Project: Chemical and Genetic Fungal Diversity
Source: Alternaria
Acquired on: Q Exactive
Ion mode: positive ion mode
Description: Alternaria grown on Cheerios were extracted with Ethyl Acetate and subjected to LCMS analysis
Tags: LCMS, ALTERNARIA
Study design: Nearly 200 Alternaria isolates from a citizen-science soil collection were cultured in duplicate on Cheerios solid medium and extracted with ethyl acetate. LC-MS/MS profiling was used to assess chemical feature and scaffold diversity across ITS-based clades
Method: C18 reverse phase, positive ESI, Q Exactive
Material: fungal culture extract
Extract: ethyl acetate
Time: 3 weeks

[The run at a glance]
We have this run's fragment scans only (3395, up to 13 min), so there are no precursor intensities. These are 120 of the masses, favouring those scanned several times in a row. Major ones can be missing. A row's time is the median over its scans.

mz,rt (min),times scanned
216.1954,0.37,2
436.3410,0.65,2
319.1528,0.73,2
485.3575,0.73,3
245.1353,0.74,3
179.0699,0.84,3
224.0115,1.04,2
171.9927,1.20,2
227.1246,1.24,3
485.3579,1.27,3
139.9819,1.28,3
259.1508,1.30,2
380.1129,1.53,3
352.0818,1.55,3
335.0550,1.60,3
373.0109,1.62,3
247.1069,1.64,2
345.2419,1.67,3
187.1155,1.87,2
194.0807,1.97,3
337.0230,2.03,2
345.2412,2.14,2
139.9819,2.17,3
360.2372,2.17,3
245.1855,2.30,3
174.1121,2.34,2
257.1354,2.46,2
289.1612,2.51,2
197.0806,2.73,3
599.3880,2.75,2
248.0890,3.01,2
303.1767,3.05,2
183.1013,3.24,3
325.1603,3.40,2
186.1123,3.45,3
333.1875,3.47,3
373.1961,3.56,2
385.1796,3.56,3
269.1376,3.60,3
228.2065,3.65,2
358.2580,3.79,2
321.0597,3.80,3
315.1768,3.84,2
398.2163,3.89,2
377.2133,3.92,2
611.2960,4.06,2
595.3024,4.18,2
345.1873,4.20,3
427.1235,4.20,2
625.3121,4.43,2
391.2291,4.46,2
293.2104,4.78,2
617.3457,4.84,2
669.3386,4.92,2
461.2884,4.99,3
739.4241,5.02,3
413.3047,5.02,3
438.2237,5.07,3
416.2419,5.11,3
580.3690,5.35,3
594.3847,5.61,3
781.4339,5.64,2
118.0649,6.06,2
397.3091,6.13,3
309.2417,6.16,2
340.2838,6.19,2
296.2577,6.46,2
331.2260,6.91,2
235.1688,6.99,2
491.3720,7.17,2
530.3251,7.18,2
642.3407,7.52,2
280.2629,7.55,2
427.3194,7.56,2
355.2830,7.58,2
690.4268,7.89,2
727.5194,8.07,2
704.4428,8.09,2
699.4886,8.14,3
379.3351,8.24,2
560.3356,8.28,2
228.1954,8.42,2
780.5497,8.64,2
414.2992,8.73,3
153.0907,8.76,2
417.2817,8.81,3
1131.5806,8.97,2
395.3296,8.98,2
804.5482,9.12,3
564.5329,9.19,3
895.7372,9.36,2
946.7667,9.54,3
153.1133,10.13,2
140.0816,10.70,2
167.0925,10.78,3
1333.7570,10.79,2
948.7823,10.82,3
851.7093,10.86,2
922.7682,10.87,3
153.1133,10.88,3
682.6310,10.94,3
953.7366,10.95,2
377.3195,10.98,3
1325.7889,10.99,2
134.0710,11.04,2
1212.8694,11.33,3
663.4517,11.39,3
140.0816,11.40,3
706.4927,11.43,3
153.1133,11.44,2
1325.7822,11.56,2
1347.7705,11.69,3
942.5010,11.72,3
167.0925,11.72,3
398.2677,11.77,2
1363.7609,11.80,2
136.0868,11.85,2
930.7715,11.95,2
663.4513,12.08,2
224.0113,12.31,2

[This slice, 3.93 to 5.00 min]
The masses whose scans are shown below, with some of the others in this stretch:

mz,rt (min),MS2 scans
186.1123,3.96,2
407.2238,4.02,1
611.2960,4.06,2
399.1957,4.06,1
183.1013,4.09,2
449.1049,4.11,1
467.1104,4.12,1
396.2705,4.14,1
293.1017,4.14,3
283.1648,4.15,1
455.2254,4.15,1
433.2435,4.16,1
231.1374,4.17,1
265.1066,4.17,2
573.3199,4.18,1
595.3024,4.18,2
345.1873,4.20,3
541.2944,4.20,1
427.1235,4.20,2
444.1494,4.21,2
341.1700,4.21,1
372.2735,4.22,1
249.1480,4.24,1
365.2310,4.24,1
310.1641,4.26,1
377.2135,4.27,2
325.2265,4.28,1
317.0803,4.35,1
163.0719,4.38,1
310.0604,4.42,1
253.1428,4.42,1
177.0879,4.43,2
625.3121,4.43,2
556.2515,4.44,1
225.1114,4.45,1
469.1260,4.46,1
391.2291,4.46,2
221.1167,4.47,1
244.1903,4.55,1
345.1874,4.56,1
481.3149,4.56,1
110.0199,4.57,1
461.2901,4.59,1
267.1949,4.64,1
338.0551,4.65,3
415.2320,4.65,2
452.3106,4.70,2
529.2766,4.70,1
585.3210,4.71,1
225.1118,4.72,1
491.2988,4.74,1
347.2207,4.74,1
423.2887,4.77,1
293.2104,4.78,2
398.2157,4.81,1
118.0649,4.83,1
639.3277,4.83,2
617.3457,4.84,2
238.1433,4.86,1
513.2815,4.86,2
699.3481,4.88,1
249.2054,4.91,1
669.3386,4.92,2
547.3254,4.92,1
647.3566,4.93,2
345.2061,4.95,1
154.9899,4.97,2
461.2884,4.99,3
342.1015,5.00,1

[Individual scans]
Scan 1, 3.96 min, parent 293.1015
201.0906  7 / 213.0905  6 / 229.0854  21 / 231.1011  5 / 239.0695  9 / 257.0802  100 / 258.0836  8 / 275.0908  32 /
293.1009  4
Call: Level 2: Altenuene | C15H16O6 | [M+H]+ | COc1cc(O)c2c(c1)C1=CC(O)C(O)CC1(C)OC2=O. Class: Organoheterocyclic compounds / Benzopyrans.
Peak assignments: 201.0906 C13H13O2+; 213.0905 C14H13O2+; 229.0854 C14H13O3+; 231.1011 C14H15O3+; 239.0695 C15H11O3+; 257.0802 C15H13O4+; 275.0908 C15H15O5+; 293.1009 precursor

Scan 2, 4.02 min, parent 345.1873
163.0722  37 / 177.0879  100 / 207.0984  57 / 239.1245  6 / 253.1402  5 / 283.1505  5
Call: Tentative composition C13H25N6O5+. This ion alone may not settle the call. Confidence 0.83.
Peak assignments: 163.0722 C6H7N6+; 177.0879 C7H9N6+; 239.1245 C9H15N6O2+; 253.1402 C10H17N6O2+; 283.1505 C11H19N6O3+

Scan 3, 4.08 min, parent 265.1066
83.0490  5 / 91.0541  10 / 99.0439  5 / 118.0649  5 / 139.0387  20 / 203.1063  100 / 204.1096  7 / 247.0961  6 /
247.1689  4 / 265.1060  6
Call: Composition C14H17O5+; not identified further. Confidence 1.00.
Peak assignments: 83.0490 C5H7O+; 91.0541 C7H7+; 99.0439 C5H7O2+; 139.0387 C7H7O3+; 203.1063 C13H15O2+; 247.0961 C14H15O4+; 265.1060 precursor

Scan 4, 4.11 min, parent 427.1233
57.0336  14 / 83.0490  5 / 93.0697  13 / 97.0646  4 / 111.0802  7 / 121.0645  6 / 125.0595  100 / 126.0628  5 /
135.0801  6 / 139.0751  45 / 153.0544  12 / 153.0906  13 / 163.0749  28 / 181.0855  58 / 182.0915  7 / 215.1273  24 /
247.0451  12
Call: Tentative composition C20H27O6S2+. This ion alone may not settle the call. Confidence 0.65.
Peak assignments: 57.0336 C3H5O+; 83.0490 C5H7O+; 93.0697 C7H9+; 97.0646 C6H9O+; 111.0802 C7H11O+; 121.0645 C8H9O+; 125.0595 C7H9O2+; 135.0801 C9H11O+; 139.0751 C8H11O2+; 153.0544 C8H9O3+; 153.0906 C9H13O2+; 163.0749 C10H11O2+; 181.0855 C10H13O3+; 215.1273 C11H19O4+; 247.0451 C10H15O3S2+

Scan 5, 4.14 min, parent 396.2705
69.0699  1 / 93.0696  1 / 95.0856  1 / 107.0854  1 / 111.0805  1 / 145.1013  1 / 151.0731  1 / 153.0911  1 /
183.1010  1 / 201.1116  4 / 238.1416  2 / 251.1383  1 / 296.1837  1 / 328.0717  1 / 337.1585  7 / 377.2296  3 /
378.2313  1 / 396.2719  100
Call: Tentative composition C20H39NNaO5+. This ion alone may not settle the call.

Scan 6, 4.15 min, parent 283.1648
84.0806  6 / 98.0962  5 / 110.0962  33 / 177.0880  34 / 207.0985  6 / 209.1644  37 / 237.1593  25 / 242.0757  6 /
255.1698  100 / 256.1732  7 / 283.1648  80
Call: Ion C14H23N2O4+, likely [M+H]+ of C14H22N2O4; structure open. Confidence 0.85. Class: Carboxylic acids and derivatives.
Peak assignments: 84.0806 C5H10N+; 98.0962 C6H12N+; 110.0962 C7H12N+; 209.1644 C12H21N2O+; 237.1593 C13H21N2O2+; 255.1698 C13H23N2O3+; 283.1648 precursor

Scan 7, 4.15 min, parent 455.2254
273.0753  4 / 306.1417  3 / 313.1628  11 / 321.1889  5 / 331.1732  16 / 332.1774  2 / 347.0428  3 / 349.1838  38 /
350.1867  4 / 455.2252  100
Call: [M+Na]+ of C22H32N4O5; a weak lead is CC(C)CC1NC(=O)C(C)N(C)C(=O)CNC(=O)C(C(O)c2ccccc2)N(C)C1=O or something close to it. Confidence 0.51.
Peak assignments: 273.0753 C15H13O5+; 306.1417 C13H21N3NaO4+; 313.1628 C15H22N4NaO2+; 321.1889 C14H26N4NaO3+; 331.1732 C15H24N4NaO3+; 349.1838 C15H26N4NaO4+; 455.2252 precursor

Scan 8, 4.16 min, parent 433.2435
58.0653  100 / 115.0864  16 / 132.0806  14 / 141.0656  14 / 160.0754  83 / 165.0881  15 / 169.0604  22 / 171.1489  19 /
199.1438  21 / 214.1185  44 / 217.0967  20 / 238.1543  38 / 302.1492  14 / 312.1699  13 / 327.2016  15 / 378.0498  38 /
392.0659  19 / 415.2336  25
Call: Appears at about the same time as scan 7, and together they fit one molecule, C22H32N4O5, as [M+Na]+ there and [M+H]+ here. [M+H]+ of C22H32N4O5; a weak lead is CC(C)CC1NC(=O)C(C)N(C)C(=O)CNC(=O)C(C(O)c2ccccc2)N(C)C1=O or something close to it. Confidence 0.64. Class: Carboxylic acids and derivatives.
Peak assignments: 58.0653 C3H8N+; 115.0864 C5H11N2O+; 132.0806 C9H10N+; 141.0656 C6H9N2O2+; 160.0754 C10H10NO+; 169.0604 C7H9N2O3+; 171.1489 C9H19N2O+; 199.1438 C10H19N2O2+; 214.1185 C9H16N3O3+; 217.0967 C12H13N2O2+; 238.1543 C12H20N3O2+; 302.1492 C16H20N3O3+; 312.1699 C18H22N3O2+; 327.2016 C15H27N4O4+; 415.2336 C22H31N4O4+

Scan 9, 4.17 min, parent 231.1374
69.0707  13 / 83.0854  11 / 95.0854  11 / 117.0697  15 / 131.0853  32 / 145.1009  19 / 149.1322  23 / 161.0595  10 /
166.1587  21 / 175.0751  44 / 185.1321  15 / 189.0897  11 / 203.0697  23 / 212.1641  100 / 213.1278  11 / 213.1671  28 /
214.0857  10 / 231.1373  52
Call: Composition C15H19O2+; not identified further. Confidence 1.00.
Peak assignments: 69.0707 C5H9+; 83.0854 C6H11+; 95.0854 C7H11+; 117.0697 C9H9+; 131.0853 C10H11+; 145.1009 C11H13+; 149.1322 C11H17+; 161.0595 C10H9O2+; 175.0751 C11H11O2+; 185.1321 C14H17+; 189.0897 C12H13O2+; 213.1278 C15H17O+; 231.1373 precursor

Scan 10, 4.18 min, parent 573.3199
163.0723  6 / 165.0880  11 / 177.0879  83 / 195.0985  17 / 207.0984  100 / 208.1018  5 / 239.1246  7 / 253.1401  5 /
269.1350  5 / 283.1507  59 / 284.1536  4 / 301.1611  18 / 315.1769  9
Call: Tentative composition C36H45O6+. This ion alone may not settle the call. Much of the strong signal is not assigned to this ion.

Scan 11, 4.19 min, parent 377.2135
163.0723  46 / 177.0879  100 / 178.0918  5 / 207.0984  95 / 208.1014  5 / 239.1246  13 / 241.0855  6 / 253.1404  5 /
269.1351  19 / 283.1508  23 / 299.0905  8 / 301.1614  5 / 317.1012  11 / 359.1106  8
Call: [M+H]+ of C14H28N6O6: COCN(CO)c1nc(N(COC)COC)nc(N(COC)COC)n1. Confidence 0.94. Class: Organonitrogen compounds.
Candidates for C14H28N6O6 [M+H]+, with the chance of each: COCN(CO)c1nc(N(COC)COC)nc(N(COC)COC)n1: 94%; other: 6%
Peak assignments: 163.0723 C6H7N6+; 177.0879 C7H9N6+; 207.0984 C8H11N6O+; 283.1508 C11H19N6O3+; 301.1614 C11H21N6O4+

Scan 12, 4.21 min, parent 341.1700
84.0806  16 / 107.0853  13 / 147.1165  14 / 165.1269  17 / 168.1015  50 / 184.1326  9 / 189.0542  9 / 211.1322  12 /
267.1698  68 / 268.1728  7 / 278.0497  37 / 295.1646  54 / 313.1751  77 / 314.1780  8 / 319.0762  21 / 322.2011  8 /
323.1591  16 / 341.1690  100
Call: Ion C16H25N2O6+, likely [M+H]+ of C16H24N2O6; structure open. Confidence 0.82.
Peak assignments: 84.0806 C5H10N+; 107.0853 C8H11+; 147.1165 C11H15+; 165.1269 C11H17O+; 168.1015 C9H14NO2+; 184.1326 C10H18NO2+; 211.1322 C12H19O3+; 267.1698 C14H23N2O3+; 295.1646 C15H23N2O4+; 313.1751 C15H25N2O5+; 323.1591 C16H23N2O5+; 341.1690 precursor

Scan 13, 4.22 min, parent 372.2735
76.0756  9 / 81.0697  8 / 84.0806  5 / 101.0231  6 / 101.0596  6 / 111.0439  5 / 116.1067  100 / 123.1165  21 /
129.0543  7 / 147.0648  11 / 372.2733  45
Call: Ion C20H38NO5+, likely [M+H]+ of C20H37NO5; structure open. Confidence 0.91. Class: Fatty Acyls.
Candidates for C20H37NO5 [M+H]+, with the chance of each: CCOC(=O)CCCCC(=O)OC1CC(C)(C)N(CCOC)C(C)(C)C1 (in silico): 13%; other: 87%
Peak assignments: 76.0756 C3H10NO+; 81.0697 C6H9+; 84.0806 C5H10N+; 101.0231 C4H5O3+; 101.0596 C5H9O2+; 111.0439 C6H7O2+; 116.1067 C6H14NO+; 123.1165 C9H15+; 129.0543 C6H9O3+; 147.0648 C6H11O4+; 372.2733 precursor

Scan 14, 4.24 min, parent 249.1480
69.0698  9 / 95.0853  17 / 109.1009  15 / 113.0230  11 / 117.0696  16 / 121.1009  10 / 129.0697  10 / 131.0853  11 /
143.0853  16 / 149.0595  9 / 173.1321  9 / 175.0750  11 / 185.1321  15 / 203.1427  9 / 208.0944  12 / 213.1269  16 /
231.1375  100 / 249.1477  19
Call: Ion C15H21O3+, likely [M+H]+ of C15H20O3; structure open. Confidence 0.86.
Candidates for C15H20O3 [M+H]+, with the chance of each: Atractylenolide III, C=C1CCCC2(C)CC3(O)OC(=O)C(C)=C3CC12: 20%; parthenolide, C=C1C(=O)OC2C1CCC(C)=CCCC1(C)OC21: 7%; C=C1C(C)CCC2(C)C1CC=C1C(=O)OCC12O: 3%; other: 70%
Peak assignments: 69.0698 C5H9+; 95.0853 C7H11+; 109.1009 C8H13+; 113.0230 C5H5O3+; 117.0696 C9H9+; 121.1009 C9H13+; 129.0697 C10H9+; 131.0853 C10H11+; 143.0853 C11H11+; 149.0595 C9H9O2+; 173.1321 C13H17+; 175.0750 C11H11O2+; 185.1321 C14H17+; 203.1427 C14H19O+; 213.1269 C15H17O+; 231.1375 C15H19O2+; 249.1477 precursor

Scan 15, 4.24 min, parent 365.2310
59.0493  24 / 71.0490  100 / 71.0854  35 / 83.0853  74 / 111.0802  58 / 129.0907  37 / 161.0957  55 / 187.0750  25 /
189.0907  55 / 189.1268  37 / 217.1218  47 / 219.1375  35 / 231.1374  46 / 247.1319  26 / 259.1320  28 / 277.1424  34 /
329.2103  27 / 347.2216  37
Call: Composition C21H33O5+; not identified further. Confidence 0.91.
Peak assignments: 59.0493 C3H7O+; 71.0490 C4H7O+; 71.0854 C5H11+; 83.0853 C6H11+; 111.0802 C7H11O+; 129.0907 C7H13O2+; 161.0957 C11H13O+; 187.0750 C12H11O2+; 189.0907 C12H13O2+; 189.1268 C13H17O+; 217.1218 C14H17O2+; 219.1375 C14H19O2+; 231.1374 C15H19O2+; 247.1319 C15H19O3+; 277.1424 C16H21O4+; 329.2103 C21H29O3+; 347.2216 C21H31O4+

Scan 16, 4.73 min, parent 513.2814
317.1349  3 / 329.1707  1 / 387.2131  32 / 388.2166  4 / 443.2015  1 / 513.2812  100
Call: Ion C28H42NaO7+, likely [M+Na]+ of C28H42O7; structure open. Confidence 0.78.
Peak assignments: 317.1349 C16H22NaO5+; 329.1707 C18H26NaO4+; 387.2131 C21H32NaO5+; 513.2812 precursor

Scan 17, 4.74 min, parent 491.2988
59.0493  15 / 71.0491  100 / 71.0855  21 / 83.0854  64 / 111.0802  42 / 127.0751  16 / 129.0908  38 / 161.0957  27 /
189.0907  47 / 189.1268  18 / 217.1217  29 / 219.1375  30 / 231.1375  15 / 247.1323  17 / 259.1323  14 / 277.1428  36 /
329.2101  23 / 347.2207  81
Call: Tentative composition C28H43O7+. Confidence 0.81.
Peak assignments: 59.0493 C3H7O+; 71.0491 C4H7O+; 71.0855 C5H11+; 83.0854 C6H11+; 111.0802 C7H11O+; 127.0751 C7H11O2+; 129.0908 C7H13O2+; 161.0957 C11H13O+; 189.0907 C12H13O2+; 189.1268 C13H17O+; 217.1217 C14H17O2+; 219.1375 C14H19O2+; 231.1375 C15H19O2+; 247.1323 C15H19O3+; 259.1323 C16H19O3+; 277.1428 C16H21O4+; 329.2101 C21H29O3+; 347.2207 C21H31O4+

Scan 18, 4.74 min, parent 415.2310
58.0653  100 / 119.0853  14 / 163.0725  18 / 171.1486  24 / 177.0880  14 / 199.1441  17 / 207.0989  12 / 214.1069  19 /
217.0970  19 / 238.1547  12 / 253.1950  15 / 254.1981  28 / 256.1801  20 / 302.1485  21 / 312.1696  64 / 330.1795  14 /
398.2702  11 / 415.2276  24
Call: [M+H]+ of C22H30N4O4; a weak lead is Tentoxin, CC(C)CC1NC(=O)C(C)N(C)C(=O)CNC(=O)C(=Cc2ccccc2)N(C)C1=O or something close to it. Confidence 0.67. Class: Carboxylic acids and derivatives.
Peak assignments: 58.0653 C3H8N+; 119.0853 C9H11+; 171.1486 C9H19N2O+; 199.1441 C10H19N2O2+; 207.0989 C10H13N3O2+•; 214.1069 C10H16NO4+; 217.0970 C12H13N2O2+; 238.1547 C12H20N3O2+; 253.1950 C19H25+; 256.1801 C16H22N3+; 302.1485 C16H20N3O3+; 312.1696 C18H22N3O2+; 330.1795 C18H24N3O3+

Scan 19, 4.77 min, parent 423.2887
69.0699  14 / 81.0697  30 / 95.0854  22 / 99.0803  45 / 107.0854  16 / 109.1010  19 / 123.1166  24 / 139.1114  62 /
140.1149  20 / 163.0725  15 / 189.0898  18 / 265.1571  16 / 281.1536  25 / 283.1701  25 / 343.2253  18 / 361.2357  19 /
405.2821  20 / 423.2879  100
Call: Tentative composition C28H39O3+. Confidence 0.83.
Peak assignments: 69.0699 C5H9+; 81.0697 C6H9+; 95.0854 C7H11+; 99.0803 C6H11O+; 107.0854 C8H11+; 109.1010 C8H13+; 123.1166 C9H15+; 139.1114 C9H15O+; 189.0898 C12H13O2+; 281.1536 C19H21O2+; 343.2253 C22H31O3+; 423.2879 precursor

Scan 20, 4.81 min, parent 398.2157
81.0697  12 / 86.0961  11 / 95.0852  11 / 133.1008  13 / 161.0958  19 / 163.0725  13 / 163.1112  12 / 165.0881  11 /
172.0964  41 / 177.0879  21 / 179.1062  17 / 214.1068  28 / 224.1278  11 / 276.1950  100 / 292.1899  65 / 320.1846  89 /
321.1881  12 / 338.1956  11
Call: Tentative composition C20H32NO7+. Confidence 0.78.
Peak assignments: 81.0697 C6H9+; 86.0961 C5H12N+; 95.0852 C7H11+; 133.1008 C10H13+; 161.0958 C11H13O+; 163.1112 C11H15O+; 172.0964 C8H14NO3+; 179.1062 C11H15O2+; 214.1068 C10H16NO4+; 224.1278 C12H18NO3+; 276.1950 C17H26NO2+; 292.1899 C17H26NO3+; 320.1846 C18H26NO4+; 338.1956 C18H28NO5+

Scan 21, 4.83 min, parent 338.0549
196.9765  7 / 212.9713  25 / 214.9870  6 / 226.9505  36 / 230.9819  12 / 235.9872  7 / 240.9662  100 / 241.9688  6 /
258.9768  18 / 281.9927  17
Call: Reads as inorganic or metal-containing ion. Confidence 0.80.

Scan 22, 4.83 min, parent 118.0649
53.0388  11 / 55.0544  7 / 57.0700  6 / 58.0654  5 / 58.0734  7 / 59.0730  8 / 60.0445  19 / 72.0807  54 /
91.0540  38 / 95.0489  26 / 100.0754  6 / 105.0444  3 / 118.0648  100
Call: Tentative composition C8H8N+.

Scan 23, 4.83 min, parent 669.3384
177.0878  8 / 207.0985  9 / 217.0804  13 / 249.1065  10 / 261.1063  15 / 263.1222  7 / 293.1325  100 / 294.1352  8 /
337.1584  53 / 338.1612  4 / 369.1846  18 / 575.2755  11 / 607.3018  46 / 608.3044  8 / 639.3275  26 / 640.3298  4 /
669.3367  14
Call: Tentative composition C24H46N12NaO9+. Confidence 0.68.
Candidates for C24H46N12O9 [M+Na]+, with the chance of each: COCN(COC)c1nc(NCOCNc2nc(N(COC)COC)nc(N(COC)COC)n2)nc(N(COC)COC)n1: 18%; other: 82%
Peak assignments: 217.0804 C7H10N6NaO+; 249.1065 C8H14N6NaO2+; 261.1063 C9H14N6NaO2+; 263.1222 C9H16N6NaO2+; 607.3018 C22H40N12NaO7+; 639.3275 C23H44N12NaO8+; 669.3367 precursor

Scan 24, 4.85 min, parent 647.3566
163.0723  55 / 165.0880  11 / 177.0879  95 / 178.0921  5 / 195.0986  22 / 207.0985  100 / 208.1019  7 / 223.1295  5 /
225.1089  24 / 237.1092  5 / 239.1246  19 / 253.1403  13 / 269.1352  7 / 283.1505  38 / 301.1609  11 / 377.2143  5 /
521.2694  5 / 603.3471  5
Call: Tentative composition C24H47N12O9+. Confidence 0.54.
Candidates for C24H46N12O9 [M+H]+, with the chance of each: COCN(COC)c1nc(NCOCNc2nc(N(COC)COC)nc(N(COC)COC)n2)nc(N(COC)COC)n1: 33%; other: 67%
Peak assignments: 163.0723 C6H7N6+; 165.0880 C6H9N6+; 177.0879 C7H9N6+; 195.0986 C7H11N6O+; 207.0985 C8H11N6O+; 223.1295 C9H15N6O+; 225.1089 C8H13N6O2+; 237.1092 C9H13N6O2+; 239.1246 C9H15N6O2+; 253.1403 C10H17N6O2+; 269.1352 C10H17N6O3+; 283.1505 C11H19N6O3+

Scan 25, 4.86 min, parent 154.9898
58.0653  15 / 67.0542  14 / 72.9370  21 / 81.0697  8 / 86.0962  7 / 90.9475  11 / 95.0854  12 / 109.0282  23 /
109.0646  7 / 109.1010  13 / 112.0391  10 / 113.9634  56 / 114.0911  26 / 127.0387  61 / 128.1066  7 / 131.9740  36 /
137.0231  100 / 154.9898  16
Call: Reads as iron adduct ion (FeC4H7N2O+). A better scan would help confirm this. Confidence 0.91.

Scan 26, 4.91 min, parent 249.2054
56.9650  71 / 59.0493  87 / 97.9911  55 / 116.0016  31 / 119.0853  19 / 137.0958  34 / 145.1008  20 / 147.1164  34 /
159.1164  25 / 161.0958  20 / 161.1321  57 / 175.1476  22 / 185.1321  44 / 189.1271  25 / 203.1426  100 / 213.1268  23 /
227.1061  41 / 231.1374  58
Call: Composition C13H29O4+; not identified further. A better scan would help confirm this. Much of the strong signal is not assigned to this ion.

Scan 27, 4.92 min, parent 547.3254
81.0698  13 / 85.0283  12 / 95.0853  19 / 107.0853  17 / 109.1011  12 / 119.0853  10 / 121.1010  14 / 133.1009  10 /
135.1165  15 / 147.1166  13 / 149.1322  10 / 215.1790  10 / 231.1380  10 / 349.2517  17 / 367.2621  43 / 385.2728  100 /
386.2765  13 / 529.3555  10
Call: Ion C31H47O8+, likely [M+H]+ of C31H46O8; structure open. Confidence 0.85.
Peak assignments: 81.0698 C6H9+; 85.0283 C4H5O2+; 95.0853 C7H11+; 107.0853 C8H11+; 109.1011 C8H13+; 119.0853 C9H11+; 121.1010 C9H13+; 133.1009 C10H13+; 135.1165 C10H15+; 147.1166 C11H15+; 149.1322 C11H17+; 215.1790 C16H23+; 231.1380 C15H19O2+; 349.2517 C25H33O+; 367.2621 C25H35O2+; 385.2728 C25H37O3+

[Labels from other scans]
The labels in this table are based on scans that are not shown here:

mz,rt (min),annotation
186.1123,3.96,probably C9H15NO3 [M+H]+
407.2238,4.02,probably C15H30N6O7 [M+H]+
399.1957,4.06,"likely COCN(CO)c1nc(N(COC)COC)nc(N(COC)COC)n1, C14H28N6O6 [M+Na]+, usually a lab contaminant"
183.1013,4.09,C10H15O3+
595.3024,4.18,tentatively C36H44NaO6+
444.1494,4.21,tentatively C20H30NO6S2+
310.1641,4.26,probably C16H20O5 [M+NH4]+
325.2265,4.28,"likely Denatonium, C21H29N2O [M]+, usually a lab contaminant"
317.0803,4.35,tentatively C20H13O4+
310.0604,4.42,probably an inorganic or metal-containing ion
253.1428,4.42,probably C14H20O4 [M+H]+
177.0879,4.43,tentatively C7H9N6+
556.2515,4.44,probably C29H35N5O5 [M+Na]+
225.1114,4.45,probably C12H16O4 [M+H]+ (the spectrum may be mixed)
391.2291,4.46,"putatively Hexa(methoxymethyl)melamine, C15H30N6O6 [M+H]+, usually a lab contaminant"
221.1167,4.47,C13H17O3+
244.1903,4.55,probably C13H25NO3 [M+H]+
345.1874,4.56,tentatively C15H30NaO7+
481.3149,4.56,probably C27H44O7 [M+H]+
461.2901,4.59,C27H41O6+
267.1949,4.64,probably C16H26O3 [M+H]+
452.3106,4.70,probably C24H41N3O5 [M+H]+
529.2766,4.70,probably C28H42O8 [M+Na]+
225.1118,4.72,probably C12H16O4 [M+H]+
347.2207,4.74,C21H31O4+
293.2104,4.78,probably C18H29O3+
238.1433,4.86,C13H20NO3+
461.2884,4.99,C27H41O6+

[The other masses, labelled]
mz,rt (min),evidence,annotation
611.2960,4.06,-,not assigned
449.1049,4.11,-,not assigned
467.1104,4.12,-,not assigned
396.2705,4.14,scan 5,tentatively C20H39NNaO5+
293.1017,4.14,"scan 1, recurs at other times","putatively Altenuene, C15H16O6 [M+H]+ (perhaps background, or a peak's tail)"
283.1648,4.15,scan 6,probably C14H22N2O4 [M+H]+
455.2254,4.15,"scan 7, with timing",probably [M+Na]+ of the molecule that gives 433.2435 (C22H32N4O5)
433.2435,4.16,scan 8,"tentatively CC(C)CC1NC(=O)C(C)N(C)C(=O)CNC(=O)C(C(O)c2ccccc2)N(C)C1=O or an isomer, C22H32N4O5 [M+H]+"
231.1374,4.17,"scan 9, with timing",probably [M+H-H2O]+ of the molecule that gives 249.1480 (C15H20O3)
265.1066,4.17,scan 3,C14H17O5+
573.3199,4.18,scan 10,tentatively C36H45O6+ (the spectrum may be mixed)
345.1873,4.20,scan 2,tentatively C13H25N6O5+
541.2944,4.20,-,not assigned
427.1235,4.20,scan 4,tentatively C20H27O6S2+
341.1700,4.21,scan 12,probably C16H24N2O6 [M+H]+
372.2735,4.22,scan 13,probably C20H37NO5 [M+H]+
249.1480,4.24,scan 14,probably C15H20O3 [M+H]+
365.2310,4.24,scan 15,C21H33O5+
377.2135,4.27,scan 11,"COCN(CO)c1nc(N(COC)COC)nc(N(COC)COC)n1, C14H28N6O6 [M+H]+, usually a lab contaminant"
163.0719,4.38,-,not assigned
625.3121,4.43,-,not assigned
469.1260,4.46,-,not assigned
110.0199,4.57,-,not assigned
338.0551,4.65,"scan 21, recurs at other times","probably an inorganic or metal-containing ion (perhaps background, or a peak's tail)"
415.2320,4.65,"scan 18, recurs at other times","tentatively Tentoxin or an isomer, C22H30N4O4 [M+H]+ (perhaps background, or a peak's tail)"
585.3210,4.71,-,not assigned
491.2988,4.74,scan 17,tentatively C28H43O7+
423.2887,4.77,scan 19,tentatively C28H39O3+
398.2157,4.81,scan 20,tentatively C20H32NO7+
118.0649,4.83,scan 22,tentatively C8H8N+
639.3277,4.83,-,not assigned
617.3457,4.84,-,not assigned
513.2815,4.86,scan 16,probably C28H42O7 [M+Na]+
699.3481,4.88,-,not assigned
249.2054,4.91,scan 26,probably C13H29O4+ (the spectrum may be mixed)
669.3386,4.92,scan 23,tentatively C24H46N12NaO9+
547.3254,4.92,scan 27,probably C31H46O8 [M+H]+
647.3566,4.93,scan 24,tentatively C24H47N12O9+
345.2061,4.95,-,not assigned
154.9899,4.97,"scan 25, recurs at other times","probably an iron adduct ion (perhaps background, or a peak's tail)"
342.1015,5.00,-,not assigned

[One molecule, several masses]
- At 4.16 min, 2 masses probably come from one molecule, tentatively CC(C)CC1NC(=O)C(C)N(C)C(=O)CNC(=O)C(C(O)c2ccccc2)N(C)C1=O or an isomer (C22H32N4O5): 433.2435 [M+H]+ and 455.2254 [M+Na]+.
- At 4.24 min, 2 masses probably come from one molecule, C15H20O3: 249.1480 [M+H]+ and 231.1374 [M+H-H2O]+.